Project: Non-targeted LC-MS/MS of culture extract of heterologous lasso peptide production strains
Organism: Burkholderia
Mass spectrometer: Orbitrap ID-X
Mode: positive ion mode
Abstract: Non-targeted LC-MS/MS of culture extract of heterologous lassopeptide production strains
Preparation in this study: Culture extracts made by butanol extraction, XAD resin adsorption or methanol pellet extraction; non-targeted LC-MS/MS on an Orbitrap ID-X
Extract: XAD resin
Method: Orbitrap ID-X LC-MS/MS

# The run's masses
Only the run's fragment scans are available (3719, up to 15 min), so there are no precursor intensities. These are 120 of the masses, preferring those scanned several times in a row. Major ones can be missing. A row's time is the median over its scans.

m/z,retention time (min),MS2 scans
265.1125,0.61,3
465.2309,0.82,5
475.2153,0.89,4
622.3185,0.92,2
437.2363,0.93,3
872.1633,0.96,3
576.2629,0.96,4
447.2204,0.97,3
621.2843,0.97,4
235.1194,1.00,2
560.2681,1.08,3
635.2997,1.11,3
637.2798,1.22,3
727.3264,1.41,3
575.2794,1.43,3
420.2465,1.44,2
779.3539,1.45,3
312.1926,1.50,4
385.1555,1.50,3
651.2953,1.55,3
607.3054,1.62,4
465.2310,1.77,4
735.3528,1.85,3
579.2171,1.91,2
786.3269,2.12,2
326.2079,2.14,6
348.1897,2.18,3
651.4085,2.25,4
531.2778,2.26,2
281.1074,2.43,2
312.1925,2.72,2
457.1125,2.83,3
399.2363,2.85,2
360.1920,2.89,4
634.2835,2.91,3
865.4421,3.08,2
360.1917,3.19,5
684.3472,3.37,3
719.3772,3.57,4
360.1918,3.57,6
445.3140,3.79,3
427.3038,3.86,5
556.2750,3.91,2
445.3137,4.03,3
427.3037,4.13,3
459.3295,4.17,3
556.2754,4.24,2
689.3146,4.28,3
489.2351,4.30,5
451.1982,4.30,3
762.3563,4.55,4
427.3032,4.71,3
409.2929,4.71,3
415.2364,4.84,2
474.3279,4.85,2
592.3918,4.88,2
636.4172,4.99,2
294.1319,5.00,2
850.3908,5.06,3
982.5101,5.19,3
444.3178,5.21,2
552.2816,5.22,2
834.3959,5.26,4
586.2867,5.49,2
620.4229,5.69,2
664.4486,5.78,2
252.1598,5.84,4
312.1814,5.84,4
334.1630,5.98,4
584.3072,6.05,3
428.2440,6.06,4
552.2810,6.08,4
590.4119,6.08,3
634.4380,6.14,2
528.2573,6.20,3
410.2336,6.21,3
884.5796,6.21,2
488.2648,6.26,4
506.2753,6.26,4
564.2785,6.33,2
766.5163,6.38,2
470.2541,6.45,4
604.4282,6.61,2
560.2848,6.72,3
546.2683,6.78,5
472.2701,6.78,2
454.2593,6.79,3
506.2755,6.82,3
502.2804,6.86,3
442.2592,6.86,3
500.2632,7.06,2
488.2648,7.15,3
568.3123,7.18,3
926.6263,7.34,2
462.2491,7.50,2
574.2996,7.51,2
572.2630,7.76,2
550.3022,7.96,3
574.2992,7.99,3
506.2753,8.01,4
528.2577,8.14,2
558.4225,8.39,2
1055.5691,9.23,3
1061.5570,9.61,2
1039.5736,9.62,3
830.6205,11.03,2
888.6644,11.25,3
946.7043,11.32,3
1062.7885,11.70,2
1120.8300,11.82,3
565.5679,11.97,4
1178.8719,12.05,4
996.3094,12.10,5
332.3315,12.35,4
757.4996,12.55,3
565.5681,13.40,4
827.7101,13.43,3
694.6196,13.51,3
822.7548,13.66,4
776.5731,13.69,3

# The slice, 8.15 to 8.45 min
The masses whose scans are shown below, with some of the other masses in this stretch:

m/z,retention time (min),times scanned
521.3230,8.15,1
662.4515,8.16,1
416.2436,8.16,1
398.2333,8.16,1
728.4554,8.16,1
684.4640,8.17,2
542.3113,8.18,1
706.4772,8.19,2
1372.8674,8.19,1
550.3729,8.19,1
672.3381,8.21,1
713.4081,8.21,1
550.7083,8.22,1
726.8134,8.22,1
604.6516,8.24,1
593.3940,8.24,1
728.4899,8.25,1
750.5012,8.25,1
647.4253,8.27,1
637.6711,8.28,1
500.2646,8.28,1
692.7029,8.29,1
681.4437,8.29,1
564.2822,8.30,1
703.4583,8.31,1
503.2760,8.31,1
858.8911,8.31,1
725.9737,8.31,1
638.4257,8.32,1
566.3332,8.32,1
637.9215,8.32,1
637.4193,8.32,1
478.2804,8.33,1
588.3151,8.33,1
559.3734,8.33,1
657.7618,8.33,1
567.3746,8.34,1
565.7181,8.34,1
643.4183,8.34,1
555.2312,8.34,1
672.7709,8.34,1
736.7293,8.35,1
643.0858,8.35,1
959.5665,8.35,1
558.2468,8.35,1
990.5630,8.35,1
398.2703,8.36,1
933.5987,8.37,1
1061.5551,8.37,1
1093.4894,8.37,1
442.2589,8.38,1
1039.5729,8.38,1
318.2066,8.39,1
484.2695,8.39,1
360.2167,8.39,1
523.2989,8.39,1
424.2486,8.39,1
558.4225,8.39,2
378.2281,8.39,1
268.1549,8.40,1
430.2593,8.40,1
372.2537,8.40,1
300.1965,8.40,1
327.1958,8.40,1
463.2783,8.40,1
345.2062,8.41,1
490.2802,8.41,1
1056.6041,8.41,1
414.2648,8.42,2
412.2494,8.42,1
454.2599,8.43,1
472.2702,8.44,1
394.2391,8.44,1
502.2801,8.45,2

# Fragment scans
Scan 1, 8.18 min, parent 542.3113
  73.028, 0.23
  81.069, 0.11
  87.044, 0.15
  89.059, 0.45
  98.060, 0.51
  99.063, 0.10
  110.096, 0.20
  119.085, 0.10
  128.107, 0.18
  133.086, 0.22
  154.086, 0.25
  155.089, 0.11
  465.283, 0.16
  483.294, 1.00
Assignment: Composition C31H44NO7+; not identified further. A better scan would help confirm this.
Peak assignments: m/z 465.283 C26H41O7+ (loss of C5H3N) | m/z 154.086 C8H12NO2+ | m/z 128.107 C7H14NO+ | m/z 119.085 C9H11+ | m/z 110.096 C7H12N+ | m/z 98.060 C5H8NO+ | m/z 87.044 C4H7O2+ | m/z 81.069 C6H9+ | m/z 73.028 C3H5O2+

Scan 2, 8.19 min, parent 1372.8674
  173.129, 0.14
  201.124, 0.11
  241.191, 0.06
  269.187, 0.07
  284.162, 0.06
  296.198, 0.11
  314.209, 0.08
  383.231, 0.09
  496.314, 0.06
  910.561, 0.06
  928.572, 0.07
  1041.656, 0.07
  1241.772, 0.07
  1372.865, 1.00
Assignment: Fragments with one fitting formula: 173.129 C8H17N2O2+. No formula scored well. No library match.

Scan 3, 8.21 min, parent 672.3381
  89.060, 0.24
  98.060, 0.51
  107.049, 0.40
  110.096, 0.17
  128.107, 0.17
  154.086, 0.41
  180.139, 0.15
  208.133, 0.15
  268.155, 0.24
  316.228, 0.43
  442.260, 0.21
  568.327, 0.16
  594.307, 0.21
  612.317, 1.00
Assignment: Neutral losses: C2H4O2 to 612.317. Fragments with one fitting formula: 154.086 C8H12NO2+, 128.107 C7H14NO+, 110.096 C7H12N+, 107.049 C7H7O+, 98.060 C5H8NO+, 89.060 C4H9O2+. Often a marker: 89.060 (polyethylene glycol unit); isomers are possible. Ranked ion formulas (unconfirmed): C36H50NO11+ 0.35. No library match.

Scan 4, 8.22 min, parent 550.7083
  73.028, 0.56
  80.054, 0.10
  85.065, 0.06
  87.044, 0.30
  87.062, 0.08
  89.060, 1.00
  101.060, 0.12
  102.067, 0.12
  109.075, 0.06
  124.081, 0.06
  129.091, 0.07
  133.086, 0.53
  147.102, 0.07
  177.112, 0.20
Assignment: Fragments with one fitting formula: 147.102 C7H15O3+, 129.091 C7H13O2+, 101.060 C5H9O2+, 89.060 C4H9O2+, 87.044 C4H7O2+, 73.028 C3H5O2+. Often a marker: 89.060 (polyethylene glycol unit); isomers are possible. No formula scored well. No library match.

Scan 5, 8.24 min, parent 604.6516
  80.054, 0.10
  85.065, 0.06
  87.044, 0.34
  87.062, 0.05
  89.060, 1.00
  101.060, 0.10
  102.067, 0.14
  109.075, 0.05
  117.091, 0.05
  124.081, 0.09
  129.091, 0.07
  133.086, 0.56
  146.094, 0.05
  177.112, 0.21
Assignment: Fragments with one fitting formula: 129.091 C7H13O2+, 117.091 C6H13O2+, 101.060 C5H9O2+, 89.060 C4H9O2+, 87.044 C4H7O2+. Often a marker: 89.060 (polyethylene glycol unit); isomers are possible. No formula scored well. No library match.

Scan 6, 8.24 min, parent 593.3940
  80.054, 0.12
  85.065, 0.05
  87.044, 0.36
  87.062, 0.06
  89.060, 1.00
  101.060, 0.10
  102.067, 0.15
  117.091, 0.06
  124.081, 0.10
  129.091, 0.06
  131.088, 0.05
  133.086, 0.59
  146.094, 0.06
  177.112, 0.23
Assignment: Fragments with one fitting formula: 129.091 C7H13O2+, 117.091 C6H13O2+, 101.060 C5H9O2+, 89.060 C4H9O2+, 87.044 C4H7O2+. Often a marker: 89.060 (polyethylene glycol unit); isomers are possible. No formula scored well. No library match.

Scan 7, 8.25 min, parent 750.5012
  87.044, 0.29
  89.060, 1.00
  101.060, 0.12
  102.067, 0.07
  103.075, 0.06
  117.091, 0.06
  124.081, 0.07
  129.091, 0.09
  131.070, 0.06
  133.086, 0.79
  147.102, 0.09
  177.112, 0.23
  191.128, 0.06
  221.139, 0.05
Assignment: Ranked ion formulas (unconfirmed): C38H72NO13+ 0.54. If C38H72NO13+: fragments: 221.139 C10H21O5+, 191.128 C9H19O4+, 177.112 C8H17O4+, 147.102 C7H15O3+, 131.070 C6H11O3+, 129.091 C7H13O2+, 117.091 C6H13O2+, 103.075 C5H11O2+, 101.060 C5H9O2+, 89.060 C4H9O2+, 87.044 C4H7O2+. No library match.

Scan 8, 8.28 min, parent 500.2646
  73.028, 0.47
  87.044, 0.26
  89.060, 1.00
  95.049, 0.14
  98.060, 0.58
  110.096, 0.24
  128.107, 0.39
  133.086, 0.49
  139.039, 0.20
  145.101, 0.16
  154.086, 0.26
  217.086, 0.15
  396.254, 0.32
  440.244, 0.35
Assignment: Neutral losses: C2H4O2 to 440.244. Ranked ion formulas (unconfirmed): C28H38NO7+ 0.75. If C28H38NO7+: fragments: 440.244 C26H34NO5+, 396.254 C25H34NO3+, 217.086 C13H13O3+, 154.086 C8H12NO2+, 145.101 C11H13+, 139.039 C7H7O3+, 95.049 C6H7O+, 87.044 C4H7O2+, 73.028 C3H5O2+. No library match.

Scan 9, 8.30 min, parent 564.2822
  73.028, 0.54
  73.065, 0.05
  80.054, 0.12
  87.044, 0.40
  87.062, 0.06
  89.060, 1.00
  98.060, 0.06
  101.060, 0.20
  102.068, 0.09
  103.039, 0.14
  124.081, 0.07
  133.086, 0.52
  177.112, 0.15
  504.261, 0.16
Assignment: Neutral losses: C2H4O2 to 504.261. Ranked ion formulas (unconfirmed): C29H42NO10+ 0.71. If C29H42NO10+: peaks explained: 504.261 C27H38NO8+, 177.112 C8H17O4+, 103.039 C4H7O3+, 101.060 C5H9O2+, 89.060 C4H9O2+, 87.044 C4H7O2+, 73.065 C4H9O+, 73.028 C3H5O2+. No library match.

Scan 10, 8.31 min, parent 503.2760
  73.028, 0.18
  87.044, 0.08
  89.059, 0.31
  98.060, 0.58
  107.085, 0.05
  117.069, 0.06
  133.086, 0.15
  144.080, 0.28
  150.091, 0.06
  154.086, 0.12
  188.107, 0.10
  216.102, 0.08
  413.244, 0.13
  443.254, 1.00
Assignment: Ion C27H39N2O7+, likely [M+H]+ of C27H38N2O7; structure open.
Peak assignments: m/z 443.254 C25H35N2O5+ (loss of C2H4O2) | m/z 413.244 C24H33N2O4+ (loss of C3H6O3) | m/z 216.102 C13H14NO2+ | m/z 188.107 C12H14NO+ | m/z 154.086 C8H12NO2+ | m/z 150.091 C9H12NO+ | m/z 144.080 C10H10N+ | m/z 117.069 C9H9+ | m/z 107.085 C8H11+ | m/z 98.060 C5H8NO+ | m/z 87.044 C4H7O2+ | m/z 73.028 C3H5O2+
Possible structures (probability): CC(=O)OC(C)C=CC(=O)NC1CC(C)C(CC=C(C)C=CC2OC(CN=O)CC3(CO3)C2O)OC1C as [M+H-H2O]+ 19% | CC(=O)OC(C)C=CC(=O)NC1CC(C)C(CC=C(C)C=CC2OC(C#N)CC3(CO3)C2O)OC1C as [M+H]+ (in silico) 12% | something else 69%

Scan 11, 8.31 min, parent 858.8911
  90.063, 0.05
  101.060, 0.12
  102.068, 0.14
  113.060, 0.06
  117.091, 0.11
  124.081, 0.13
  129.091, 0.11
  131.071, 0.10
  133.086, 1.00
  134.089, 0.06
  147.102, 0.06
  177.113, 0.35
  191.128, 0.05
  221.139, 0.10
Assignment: Fragments with one fitting formula: 147.102 C7H15O3+, 131.071 C6H11O3+, 129.091 C7H13O2+, 117.091 C6H13O2+, 113.060 C6H9O2+, 101.060 C5H9O2+. No formula scored well. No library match.

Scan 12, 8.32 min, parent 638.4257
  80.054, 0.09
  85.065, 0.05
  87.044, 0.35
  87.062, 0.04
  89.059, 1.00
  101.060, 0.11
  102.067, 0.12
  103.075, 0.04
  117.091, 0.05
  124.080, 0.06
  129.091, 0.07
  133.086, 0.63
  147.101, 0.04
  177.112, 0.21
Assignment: Fragments with one fitting formula: 129.091 C7H13O2+, 117.091 C6H13O2+, 101.060 C5H9O2+, 89.059 C4H9O2+, 87.044 C4H7O2+. Often a marker: 89.059 (polyethylene glycol unit); isomers are possible. Ranked ion formulas (unconfirmed): C35H60NO9+ 0.21. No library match.

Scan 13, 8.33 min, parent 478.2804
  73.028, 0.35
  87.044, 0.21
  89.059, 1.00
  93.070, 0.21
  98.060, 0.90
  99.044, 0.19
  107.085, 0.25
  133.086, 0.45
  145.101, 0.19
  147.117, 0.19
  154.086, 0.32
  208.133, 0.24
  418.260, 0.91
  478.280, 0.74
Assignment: Ion formula probably C26H40NO7+.
Peak assignments: m/z 478.280 C26H40NO7+ (precursor) | m/z 418.260 C24H36NO5+ (loss of C2H4O2) | m/z 208.133 C12H18NO2+ | m/z 154.086 C8H12NO2+ | m/z 147.117 C11H15+ | m/z 145.101 C11H13+ | m/z 107.085 C8H11+ | m/z 99.044 C5H7O2+ | m/z 98.060 C5H8NO+ | m/z 93.070 C7H9+ | m/z 87.044 C4H7O2+ | m/z 73.028 C3H5O2+

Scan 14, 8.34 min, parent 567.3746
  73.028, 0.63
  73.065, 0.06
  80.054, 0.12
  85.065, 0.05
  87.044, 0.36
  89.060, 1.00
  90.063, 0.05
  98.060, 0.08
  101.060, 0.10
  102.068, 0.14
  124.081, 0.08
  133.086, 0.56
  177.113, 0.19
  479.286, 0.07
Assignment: Fragments with one fitting formula: 101.060 C5H9O2+, 98.060 C5H8NO+, 89.060 C4H9O2+, 87.044 C4H7O2+, 85.065 C5H9O+, 73.065 C4H9O+, 73.028 C3H5O2+. Often a marker: 89.060 (polyethylene glycol unit); isomers are possible. No formula scored well. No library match.

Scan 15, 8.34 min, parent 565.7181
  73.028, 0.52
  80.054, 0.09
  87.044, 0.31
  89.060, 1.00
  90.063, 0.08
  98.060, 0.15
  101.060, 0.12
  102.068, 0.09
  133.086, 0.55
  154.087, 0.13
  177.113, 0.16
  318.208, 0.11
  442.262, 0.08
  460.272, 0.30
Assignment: Fragments with one fitting formula: 154.087 C8H12NO2+, 101.060 C5H9O2+, 98.060 C5H8NO+, 89.060 C4H9O2+, 87.044 C4H7O2+, 73.028 C3H5O2+. Often a marker: 89.060 (polyethylene glycol unit); isomers are possible. No formula scored well. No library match.

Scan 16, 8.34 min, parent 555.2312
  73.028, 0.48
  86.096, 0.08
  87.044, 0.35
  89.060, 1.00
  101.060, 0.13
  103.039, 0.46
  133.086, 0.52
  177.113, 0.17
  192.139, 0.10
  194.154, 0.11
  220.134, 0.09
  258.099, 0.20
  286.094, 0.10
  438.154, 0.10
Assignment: Ion C25H39N4O6S2+, likely [M+H]+ of C25H38N4O6S2; structure open. A better scan would help confirm this.
Peak assignments: m/z 258.099 C12H20NOS2+ | m/z 220.134 C13H18NO2+ | m/z 194.154 C12H20NO+ | m/z 192.139 C12H18NO+ | m/z 103.039 C4H7O3+ | m/z 101.060 C5H9O2+ | m/z 87.044 C4H7O2+ | m/z 86.096 C5H12N+ | m/z 73.028 C3H5O2+

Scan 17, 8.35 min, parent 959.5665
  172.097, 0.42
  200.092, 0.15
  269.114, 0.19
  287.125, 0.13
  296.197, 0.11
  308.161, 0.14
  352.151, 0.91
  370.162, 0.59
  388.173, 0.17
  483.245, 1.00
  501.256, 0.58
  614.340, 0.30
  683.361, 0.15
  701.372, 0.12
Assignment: Fragments with one fitting formula: 172.097 C8H14NO3+. No formula scored well. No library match.

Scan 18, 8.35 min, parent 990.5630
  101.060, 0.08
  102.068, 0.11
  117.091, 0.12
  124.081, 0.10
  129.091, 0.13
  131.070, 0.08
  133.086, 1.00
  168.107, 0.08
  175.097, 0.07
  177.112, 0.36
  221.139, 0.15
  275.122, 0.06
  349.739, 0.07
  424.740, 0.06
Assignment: Fragments with one fitting formula: 131.070 C6H11O3+, 117.091 C6H13O2+, 101.060 C5H9O2+. No formula scored well. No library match.

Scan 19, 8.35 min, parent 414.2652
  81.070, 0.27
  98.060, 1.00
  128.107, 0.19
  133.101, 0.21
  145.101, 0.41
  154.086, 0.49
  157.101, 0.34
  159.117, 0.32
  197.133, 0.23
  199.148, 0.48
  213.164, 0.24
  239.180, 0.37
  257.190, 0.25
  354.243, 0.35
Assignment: Composition C25H36NO4+; not identified further.
Peak assignments: m/z 354.243 C23H32NO2+ (loss of C2H4O2) | m/z 257.190 C18H25O+ (loss of C7H11NO3) | m/z 239.180 C18H23+ (loss of C7H13NO4) | m/z 213.164 C16H21+ | m/z 199.148 C15H19+ | m/z 197.133 C15H17+ | m/z 159.117 C12H15+ | m/z 157.101 C12H13+ | m/z 154.086 C8H12NO2+ | m/z 145.101 C11H13+ | m/z 128.107 C7H14NO+ | m/z 98.060 C5H8NO+ | m/z 81.070 C6H9+

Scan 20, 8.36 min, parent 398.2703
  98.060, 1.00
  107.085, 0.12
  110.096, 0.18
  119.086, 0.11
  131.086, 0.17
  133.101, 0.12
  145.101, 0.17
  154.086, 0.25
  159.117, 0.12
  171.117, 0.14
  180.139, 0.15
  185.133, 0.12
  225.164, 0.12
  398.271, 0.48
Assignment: Ion formula probably C25H36NO3+.
Peak assignments: m/z 398.271 C25H36NO3+ (precursor) | m/z 225.164 C17H21+ (loss of C8H15NO3) | m/z 185.133 C14H17+ | m/z 180.139 C11H18NO+ | m/z 171.117 C13H15+ | m/z 159.117 C12H15+ | m/z 154.086 C8H12NO2+ | m/z 145.101 C11H13+ | m/z 131.086 C10H11+ | m/z 119.086 C9H11+ | m/z 110.096 C7H12N+ | m/z 107.085 C8H11+ | m/z 98.060 C5H8NO+

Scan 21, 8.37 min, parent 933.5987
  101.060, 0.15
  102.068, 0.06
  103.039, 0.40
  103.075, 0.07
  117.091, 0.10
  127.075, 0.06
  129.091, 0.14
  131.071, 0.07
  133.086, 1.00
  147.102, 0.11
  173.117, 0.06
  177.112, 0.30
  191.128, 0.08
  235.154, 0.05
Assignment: Fragments with one fitting formula: 173.117 C9H17O3+, 147.102 C7H15O3+, 131.071 C6H11O3+, 129.091 C7H13O2+, 117.091 C6H13O2+, 103.075 C5H11O2+, 103.039 C4H7O3+, 101.060 C5H9O2+. No formula scored well. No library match.

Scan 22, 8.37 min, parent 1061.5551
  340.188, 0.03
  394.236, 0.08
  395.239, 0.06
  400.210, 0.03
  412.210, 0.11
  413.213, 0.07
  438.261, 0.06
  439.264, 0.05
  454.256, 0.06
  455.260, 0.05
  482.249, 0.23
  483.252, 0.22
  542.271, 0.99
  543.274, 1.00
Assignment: Composition C56H82N2NaO16+; not identified further. Another ion of the same compound would help confirm this. Some main peaks are unassigned, so the spectrum may be mixed.

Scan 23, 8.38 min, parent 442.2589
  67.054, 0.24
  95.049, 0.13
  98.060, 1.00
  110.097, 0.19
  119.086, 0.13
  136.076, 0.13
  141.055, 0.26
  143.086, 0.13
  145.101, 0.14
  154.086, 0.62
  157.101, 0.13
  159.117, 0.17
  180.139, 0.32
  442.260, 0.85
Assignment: Composition C26H36NO5+; not identified further.
Peak assignments: m/z 442.260 C26H36NO5+ (precursor) | m/z 180.139 C11H18NO+ | m/z 159.117 C12H15+ | m/z 157.101 C12H13+ | m/z 154.086 C8H12NO2+ | m/z 145.101 C11H13+ | m/z 143.086 C11H11+ | m/z 141.055 C7H9O3+ | m/z 136.076 C8H10NO+ | m/z 119.086 C9H11+ | m/z 110.097 C7H12N+ | m/z 98.060 C5H8NO+ | m/z 95.049 C6H7O+ | m/z 67.054 C5H7+

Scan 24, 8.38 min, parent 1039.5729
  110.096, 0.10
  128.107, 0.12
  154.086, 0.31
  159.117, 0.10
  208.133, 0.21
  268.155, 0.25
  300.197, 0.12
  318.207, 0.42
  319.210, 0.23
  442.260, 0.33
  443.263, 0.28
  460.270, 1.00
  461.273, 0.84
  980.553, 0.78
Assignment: Ion C56H83N2O16+, likely [2M+H]+ of C28H41NO8; structure open. Another ion of the same compound would help confirm this.
Peak assignments: m/z 980.553 C55H80O15+• | m/z 461.273 C23H41O9+ | m/z 460.270 C26H38NO6+ | m/z 443.263 C23H39O8+ | m/z 442.260 C26H36NO5+ | m/z 318.207 C19H28NO3+ | m/z 300.197 C19H26NO2+ | m/z 268.155 C14H22NO4+ | m/z 208.133 C12H18NO2+ | m/z 159.117 C12H15+ | m/z 154.086 C8H12NO2+ | m/z 128.107 C7H14NO+ | m/z 110.096 C7H12N+

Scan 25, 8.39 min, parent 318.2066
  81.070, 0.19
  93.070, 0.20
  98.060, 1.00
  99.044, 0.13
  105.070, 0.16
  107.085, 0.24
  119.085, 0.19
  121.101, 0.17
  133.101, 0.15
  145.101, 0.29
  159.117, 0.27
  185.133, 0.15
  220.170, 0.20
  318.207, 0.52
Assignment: Composition C19H28NO3+; not identified further.
Peak assignments: m/z 318.207 C19H28NO3+ (precursor) | m/z 220.170 C14H22NO+ (loss of C5H6O2) | m/z 185.133 C14H17+ (loss of C5H11NO3) | m/z 159.117 C12H15+ (loss of C7H13NO3) | m/z 145.101 C11H13+ (loss of C8H15NO3) | m/z 121.101 C9H13+ (loss of C10H15NO3) | m/z 119.085 C9H11+ (loss of C10H17NO3) | m/z 107.085 C8H11+ | m/z 105.070 C8H9+ | m/z 99.044 C5H7O2+ | m/z 98.060 C5H8NO+ | m/z 93.070 C7H9+ | m/z 81.070 C6H9+

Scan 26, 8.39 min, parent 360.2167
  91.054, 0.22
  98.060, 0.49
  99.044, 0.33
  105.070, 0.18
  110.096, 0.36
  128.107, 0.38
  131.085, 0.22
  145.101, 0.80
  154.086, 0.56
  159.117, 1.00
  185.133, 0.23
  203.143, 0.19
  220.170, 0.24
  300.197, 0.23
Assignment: Ion formula probably C21H30NO4+. Another ion of the same compound would help confirm this.
Peak assignments: m/z 300.197 C19H26NO2+ (loss of C2H4O2) | m/z 220.170 C14H22NO+ (loss of C7H8O3) | m/z 203.143 C14H19O+ (loss of C7H11NO3) | m/z 185.133 C14H17+ (loss of C7H13NO4) | m/z 159.117 C12H15+ | m/z 154.086 C8H12NO2+ | m/z 145.101 C11H13+ | m/z 131.085 C10H11+ | m/z 128.107 C7H14NO+ | m/z 110.096 C7H12N+ | m/z 105.070 C8H9+ | m/z 99.044 C5H7O2+ | m/z 98.060 C5H8NO+ | m/z 91.054 C7H7+

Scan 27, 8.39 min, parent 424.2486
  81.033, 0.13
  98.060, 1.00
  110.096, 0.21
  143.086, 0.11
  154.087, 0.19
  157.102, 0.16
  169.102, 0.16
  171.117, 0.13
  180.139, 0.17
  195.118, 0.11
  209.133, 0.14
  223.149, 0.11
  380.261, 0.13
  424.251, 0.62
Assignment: Composition C26H34NO4+; not identified further.
Peak assignments: m/z 424.251 C26H34NO4+ (precursor) | m/z 223.149 C17H19+ | m/z 209.133 C16H17+ | m/z 195.118 C15H15+ | m/z 180.139 C11H18NO+ | m/z 171.117 C13H15+ | m/z 169.102 C13H13+ | m/z 157.102 C12H13+ | m/z 154.087 C8H12NO2+ | m/z 143.086 C11H11+ | m/z 110.096 C7H12N+ | m/z 98.060 C5H8NO+ | m/z 81.033 C5H5O+

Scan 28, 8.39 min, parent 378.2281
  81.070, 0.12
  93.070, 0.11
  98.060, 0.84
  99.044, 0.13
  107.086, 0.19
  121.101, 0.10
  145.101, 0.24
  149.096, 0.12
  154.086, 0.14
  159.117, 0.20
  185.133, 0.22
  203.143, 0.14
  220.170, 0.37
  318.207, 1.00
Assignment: Ion C21H32NO5+, likely [M+H]+ of C21H31NO5; structure open.
Peak assignments: m/z 318.207 C19H28NO3+ (loss of C2H4O2) | m/z 220.170 C14H22NO+ (loss of C7H10O4) | m/z 203.143 C14H19O+ (loss of C7H13NO4) | m/z 185.133 C14H17+ (loss of C7H15NO5) | m/z 159.117 C12H15+ | m/z 154.086 C8H12NO2+ | m/z 149.096 C10H13O+ | m/z 145.101 C11H13+ | m/z 121.101 C9H13+ | m/z 107.086 C8H11+ | m/z 99.044 C5H7O2+ | m/z 98.060 C5H8NO+ | m/z 93.070 C7H9+ | m/z 81.070 C6H9+
Possible structures for C21H31NO5 [M+H]+ (probability): CC(=O)OC(C)C=CC(=O)NC1CC(C)C(CC=C(C)C=CC=O)OC1C (in silico) 18% | something else 82%

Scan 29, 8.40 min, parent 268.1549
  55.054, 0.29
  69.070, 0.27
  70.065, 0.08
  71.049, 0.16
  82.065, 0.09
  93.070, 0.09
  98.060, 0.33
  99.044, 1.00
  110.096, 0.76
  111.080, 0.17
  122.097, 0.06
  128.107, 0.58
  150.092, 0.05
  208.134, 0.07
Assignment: Composition C14H22NO4+; not identified further. Possibly formed in the source.
Peak assignments: m/z 208.134 C12H18NO2+ (loss of C2H4O2) | m/z 150.092 C9H12NO+ (loss of C5H10O3) | m/z 128.107 C7H14NO+ (loss of C7H8O3) | m/z 122.097 C8H12N+ (loss of C6H10O4) | m/z 111.080 C7H11O+ (loss of C7H11NO3) | m/z 110.096 C7H12N+ (loss of C7H10O4) | m/z 99.044 C5H7O2+ (loss of C9H15NO2) | m/z 98.060 C5H8NO+ (loss of C9H14O3) | m/z 93.070 C7H9+ (loss of C7H13NO4) | m/z 82.065 C5H8N+ (loss of C9H14O4) | m/z 71.049 C4H7O+ (loss of C10H15NO3) | m/z 70.065 C4H8N+ (loss of C10H14O4) | m/z 69.070 C5H9+ (loss of C9H13NO4) | m/z 55.054 C4H7+

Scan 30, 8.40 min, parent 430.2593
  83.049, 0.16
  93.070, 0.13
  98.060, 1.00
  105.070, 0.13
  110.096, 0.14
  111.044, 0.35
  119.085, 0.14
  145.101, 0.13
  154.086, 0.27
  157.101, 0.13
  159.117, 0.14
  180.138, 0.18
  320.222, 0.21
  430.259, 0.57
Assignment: Composition C25H36NO5+; not identified further.
Peak assignments: m/z 430.259 C25H36NO5+ (precursor) | m/z 320.222 C19H30NO3+ (loss of C6H6O2) | m/z 180.138 C11H18NO+ | m/z 159.117 C12H15+ | m/z 157.101 C12H13+ | m/z 154.086 C8H12NO2+ | m/z 145.101 C11H13+ | m/z 119.085 C9H11+ | m/z 111.044 C6H7O2+ | m/z 110.096 C7H12N+ | m/z 105.070 C8H9+ | m/z 98.060 C5H8NO+ | m/z 93.070 C7H9+ | m/z 83.049 C5H7O+

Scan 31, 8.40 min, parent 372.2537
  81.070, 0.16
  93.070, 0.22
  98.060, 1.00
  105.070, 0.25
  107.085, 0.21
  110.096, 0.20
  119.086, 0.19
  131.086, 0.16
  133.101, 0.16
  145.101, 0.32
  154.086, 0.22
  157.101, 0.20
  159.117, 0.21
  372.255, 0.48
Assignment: Level 3: related to the [M+H]+ ion of Androisoxazole, CC12Cc3conc3CC1CCC1C2CCC2(C)C1CCC2(C)O, with +C2H2O (+42.0106 Da). Ion C23H34NO3+, neutral C23H33NO3. The link is tentative.
Peak assignments: m/z 372.255 C23H34NO3+ (precursor) | m/z 159.117 C12H15+ | m/z 157.101 C12H13+ | m/z 145.101 C11H13+ | m/z 131.086 C10H11+ | m/z 119.086 C9H11+ | m/z 107.085 C8H11+ | m/z 105.070 C8H9+ | m/z 98.060 C5H8NO+ | m/z 93.070 C7H9+ | m/z 81.070 C6H9+

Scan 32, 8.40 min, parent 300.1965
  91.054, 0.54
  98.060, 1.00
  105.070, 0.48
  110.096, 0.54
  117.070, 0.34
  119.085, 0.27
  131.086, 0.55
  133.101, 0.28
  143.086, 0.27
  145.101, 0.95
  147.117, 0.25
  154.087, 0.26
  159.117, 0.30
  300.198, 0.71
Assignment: Composition C19H26NO2+; not identified further. Another ion of the same compound would help confirm this.
Peak assignments: m/z 300.198 C19H26NO2+ (precursor) | m/z 159.117 C12H15+ (loss of C7H11NO2) | m/z 154.087 C8H12NO2+ (loss of C11H14) | m/z 147.117 C11H15+ (loss of C8H11NO2) | m/z 145.101 C11H13+ (loss of C8H13NO2) | m/z 143.086 C11H11+ (loss of C8H15NO2) | m/z 131.086 C10H11+ (loss of C9H15NO2) | m/z 119.085 C9H11+ (loss of C10H15NO2) | m/z 117.070 C9H9+ (loss of C10H17NO2) | m/z 110.096 C7H12N+ (loss of C12H14O2) | m/z 105.070 C8H9+ (loss of C11H17NO2) | m/z 98.060 C5H8NO+ | m/z 91.054 C7H7+

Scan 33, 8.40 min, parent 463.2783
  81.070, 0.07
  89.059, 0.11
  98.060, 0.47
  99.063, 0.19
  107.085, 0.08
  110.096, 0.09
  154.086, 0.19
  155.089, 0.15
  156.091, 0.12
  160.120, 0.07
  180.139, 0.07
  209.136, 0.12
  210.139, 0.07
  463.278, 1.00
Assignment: Fragments with one fitting formula: 110.096 C7H12N+, 107.085 C8H11+, 89.059 C4H9O2+, 81.070 C6H9+. Often a marker: 89.059 (polyethylene glycol unit); isomers are possible. No formula scored well. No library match.

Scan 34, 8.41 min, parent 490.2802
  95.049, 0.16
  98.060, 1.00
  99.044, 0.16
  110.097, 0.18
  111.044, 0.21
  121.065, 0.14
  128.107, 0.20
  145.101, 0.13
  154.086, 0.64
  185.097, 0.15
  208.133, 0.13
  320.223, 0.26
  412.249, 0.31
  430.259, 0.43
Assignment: Composition C27H40NO7+; not identified further.
Peak assignments: m/z 430.259 C25H36NO5+ (loss of C2H4O2) | m/z 412.249 C25H34NO4+ (loss of C2H6O3) | m/z 320.223 C19H30NO3+ (loss of C8H10O4) | m/z 208.133 C12H18NO2+ | m/z 185.097 C13H13O+ | m/z 154.086 C8H12NO2+ | m/z 145.101 C11H13+ | m/z 128.107 C7H14NO+ | m/z 121.065 C8H9O+ | m/z 111.044 C6H7O2+ | m/z 110.097 C7H12N+ | m/z 99.044 C5H7O2+ | m/z 98.060 C5H8NO+ | m/z 95.049 C6H7O+

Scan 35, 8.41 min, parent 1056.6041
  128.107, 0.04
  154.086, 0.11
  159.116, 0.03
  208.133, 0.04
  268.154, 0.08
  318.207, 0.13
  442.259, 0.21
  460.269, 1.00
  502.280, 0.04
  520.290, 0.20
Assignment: Ion C56H86N3O16+, likely [2M+NH4]+ of C28H41NO8; structure open. Another ion of the same compound would help confirm this.
Peak assignments: m/z 502.280 C28H40NO7+ | m/z 460.269 C26H38NO6+ | m/z 442.259 C26H36NO5+ | m/z 318.207 C19H28NO3+ | m/z 268.154 C14H22NO4+ | m/z 154.086 C8H12NO2+

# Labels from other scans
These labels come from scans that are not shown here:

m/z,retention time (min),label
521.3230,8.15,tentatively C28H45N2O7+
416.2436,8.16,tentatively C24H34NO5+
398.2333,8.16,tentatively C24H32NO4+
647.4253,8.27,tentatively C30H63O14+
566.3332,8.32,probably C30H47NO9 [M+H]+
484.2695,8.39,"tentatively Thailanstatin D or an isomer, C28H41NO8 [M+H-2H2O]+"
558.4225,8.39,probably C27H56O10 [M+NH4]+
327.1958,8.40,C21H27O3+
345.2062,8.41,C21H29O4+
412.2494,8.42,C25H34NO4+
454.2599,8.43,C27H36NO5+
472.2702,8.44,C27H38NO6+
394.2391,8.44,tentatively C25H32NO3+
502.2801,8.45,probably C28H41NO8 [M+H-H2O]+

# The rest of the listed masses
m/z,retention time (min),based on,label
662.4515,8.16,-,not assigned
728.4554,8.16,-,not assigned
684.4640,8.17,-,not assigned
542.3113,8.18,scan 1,probably C31H44NO7+
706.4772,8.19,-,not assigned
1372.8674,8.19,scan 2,not assigned
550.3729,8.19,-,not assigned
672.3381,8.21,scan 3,not assigned
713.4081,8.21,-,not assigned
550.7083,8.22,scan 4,not assigned
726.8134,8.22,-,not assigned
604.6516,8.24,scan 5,not assigned
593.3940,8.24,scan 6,not assigned
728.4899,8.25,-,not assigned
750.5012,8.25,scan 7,not assigned
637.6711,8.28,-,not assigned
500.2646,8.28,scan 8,not assigned
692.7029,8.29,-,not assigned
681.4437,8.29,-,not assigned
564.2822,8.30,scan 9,not assigned
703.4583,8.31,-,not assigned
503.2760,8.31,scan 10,probably C27H38N2O7 [M+H]+
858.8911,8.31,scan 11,not assigned
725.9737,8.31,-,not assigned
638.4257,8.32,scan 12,not assigned
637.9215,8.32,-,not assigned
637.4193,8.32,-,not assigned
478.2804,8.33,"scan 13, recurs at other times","tentatively C26H40NO7+ (perhaps background, or a peak's tail)"
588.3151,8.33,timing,probably [M+Na]+ of the molecule that gives 566.3332 (C30H47NO9)
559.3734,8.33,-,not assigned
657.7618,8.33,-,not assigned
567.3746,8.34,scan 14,not assigned
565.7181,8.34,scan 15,not assigned
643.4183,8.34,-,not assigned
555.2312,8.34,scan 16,probably C25H38N4O6S2 [M+H]+
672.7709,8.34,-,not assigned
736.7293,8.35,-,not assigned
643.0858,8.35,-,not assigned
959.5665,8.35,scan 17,not assigned
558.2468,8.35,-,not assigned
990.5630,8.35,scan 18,not assigned
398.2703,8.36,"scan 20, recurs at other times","tentatively C25H36NO3+ (perhaps background, or a peak's tail)"
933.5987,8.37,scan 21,not assigned
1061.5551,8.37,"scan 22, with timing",probably [2M+Na]+ of the molecule that gives 484.2695 (tentatively Thailanstatin D or an isomer)
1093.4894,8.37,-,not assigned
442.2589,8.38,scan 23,C26H36NO5+
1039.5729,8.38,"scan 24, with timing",probably [2M+H]+ of the molecule that gives 502.2801 (C28H41NO8)
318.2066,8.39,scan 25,C19H28NO3+
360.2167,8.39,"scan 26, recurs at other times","tentatively C21H30NO4+ (perhaps background, or a peak's tail)"
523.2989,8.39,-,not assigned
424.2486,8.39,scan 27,C26H34NO4+
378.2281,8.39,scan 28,probably C21H31NO5 [M+H]+
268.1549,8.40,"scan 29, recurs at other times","C14H22NO4+ (perhaps background, or a peak's tail)"
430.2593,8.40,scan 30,C25H36NO5+
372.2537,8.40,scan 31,probably C23H33NO3 [M+H]+
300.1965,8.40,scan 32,probably C19H26NO2+
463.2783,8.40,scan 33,not assigned
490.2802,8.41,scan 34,C27H40NO7+
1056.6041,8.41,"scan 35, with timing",probably [2M+NH4]+ of the molecule that gives 502.2801 (C28H41NO8)
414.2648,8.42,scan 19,C25H36NO4+

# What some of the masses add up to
- At 8.32 min, 2 masses probably come from one molecule, C30H47NO9: 566.3332 [M+H]+ and 588.3151 [M+Na]+.
- At 8.39 min, 2 masses probably come from one molecule, tentatively Thailanstatin D or an isomer (C28H41NO8): 484.2695 [M+H-2H2O]+ and 1061.5551 [2M+Na]+.
- At 8.45 min, 3 masses probably come from one molecule, C28H41NO8: 502.2801 [M+H-H2O]+, 1039.5729 [2M+H]+ and 1056.6041 [2M+NH4]+.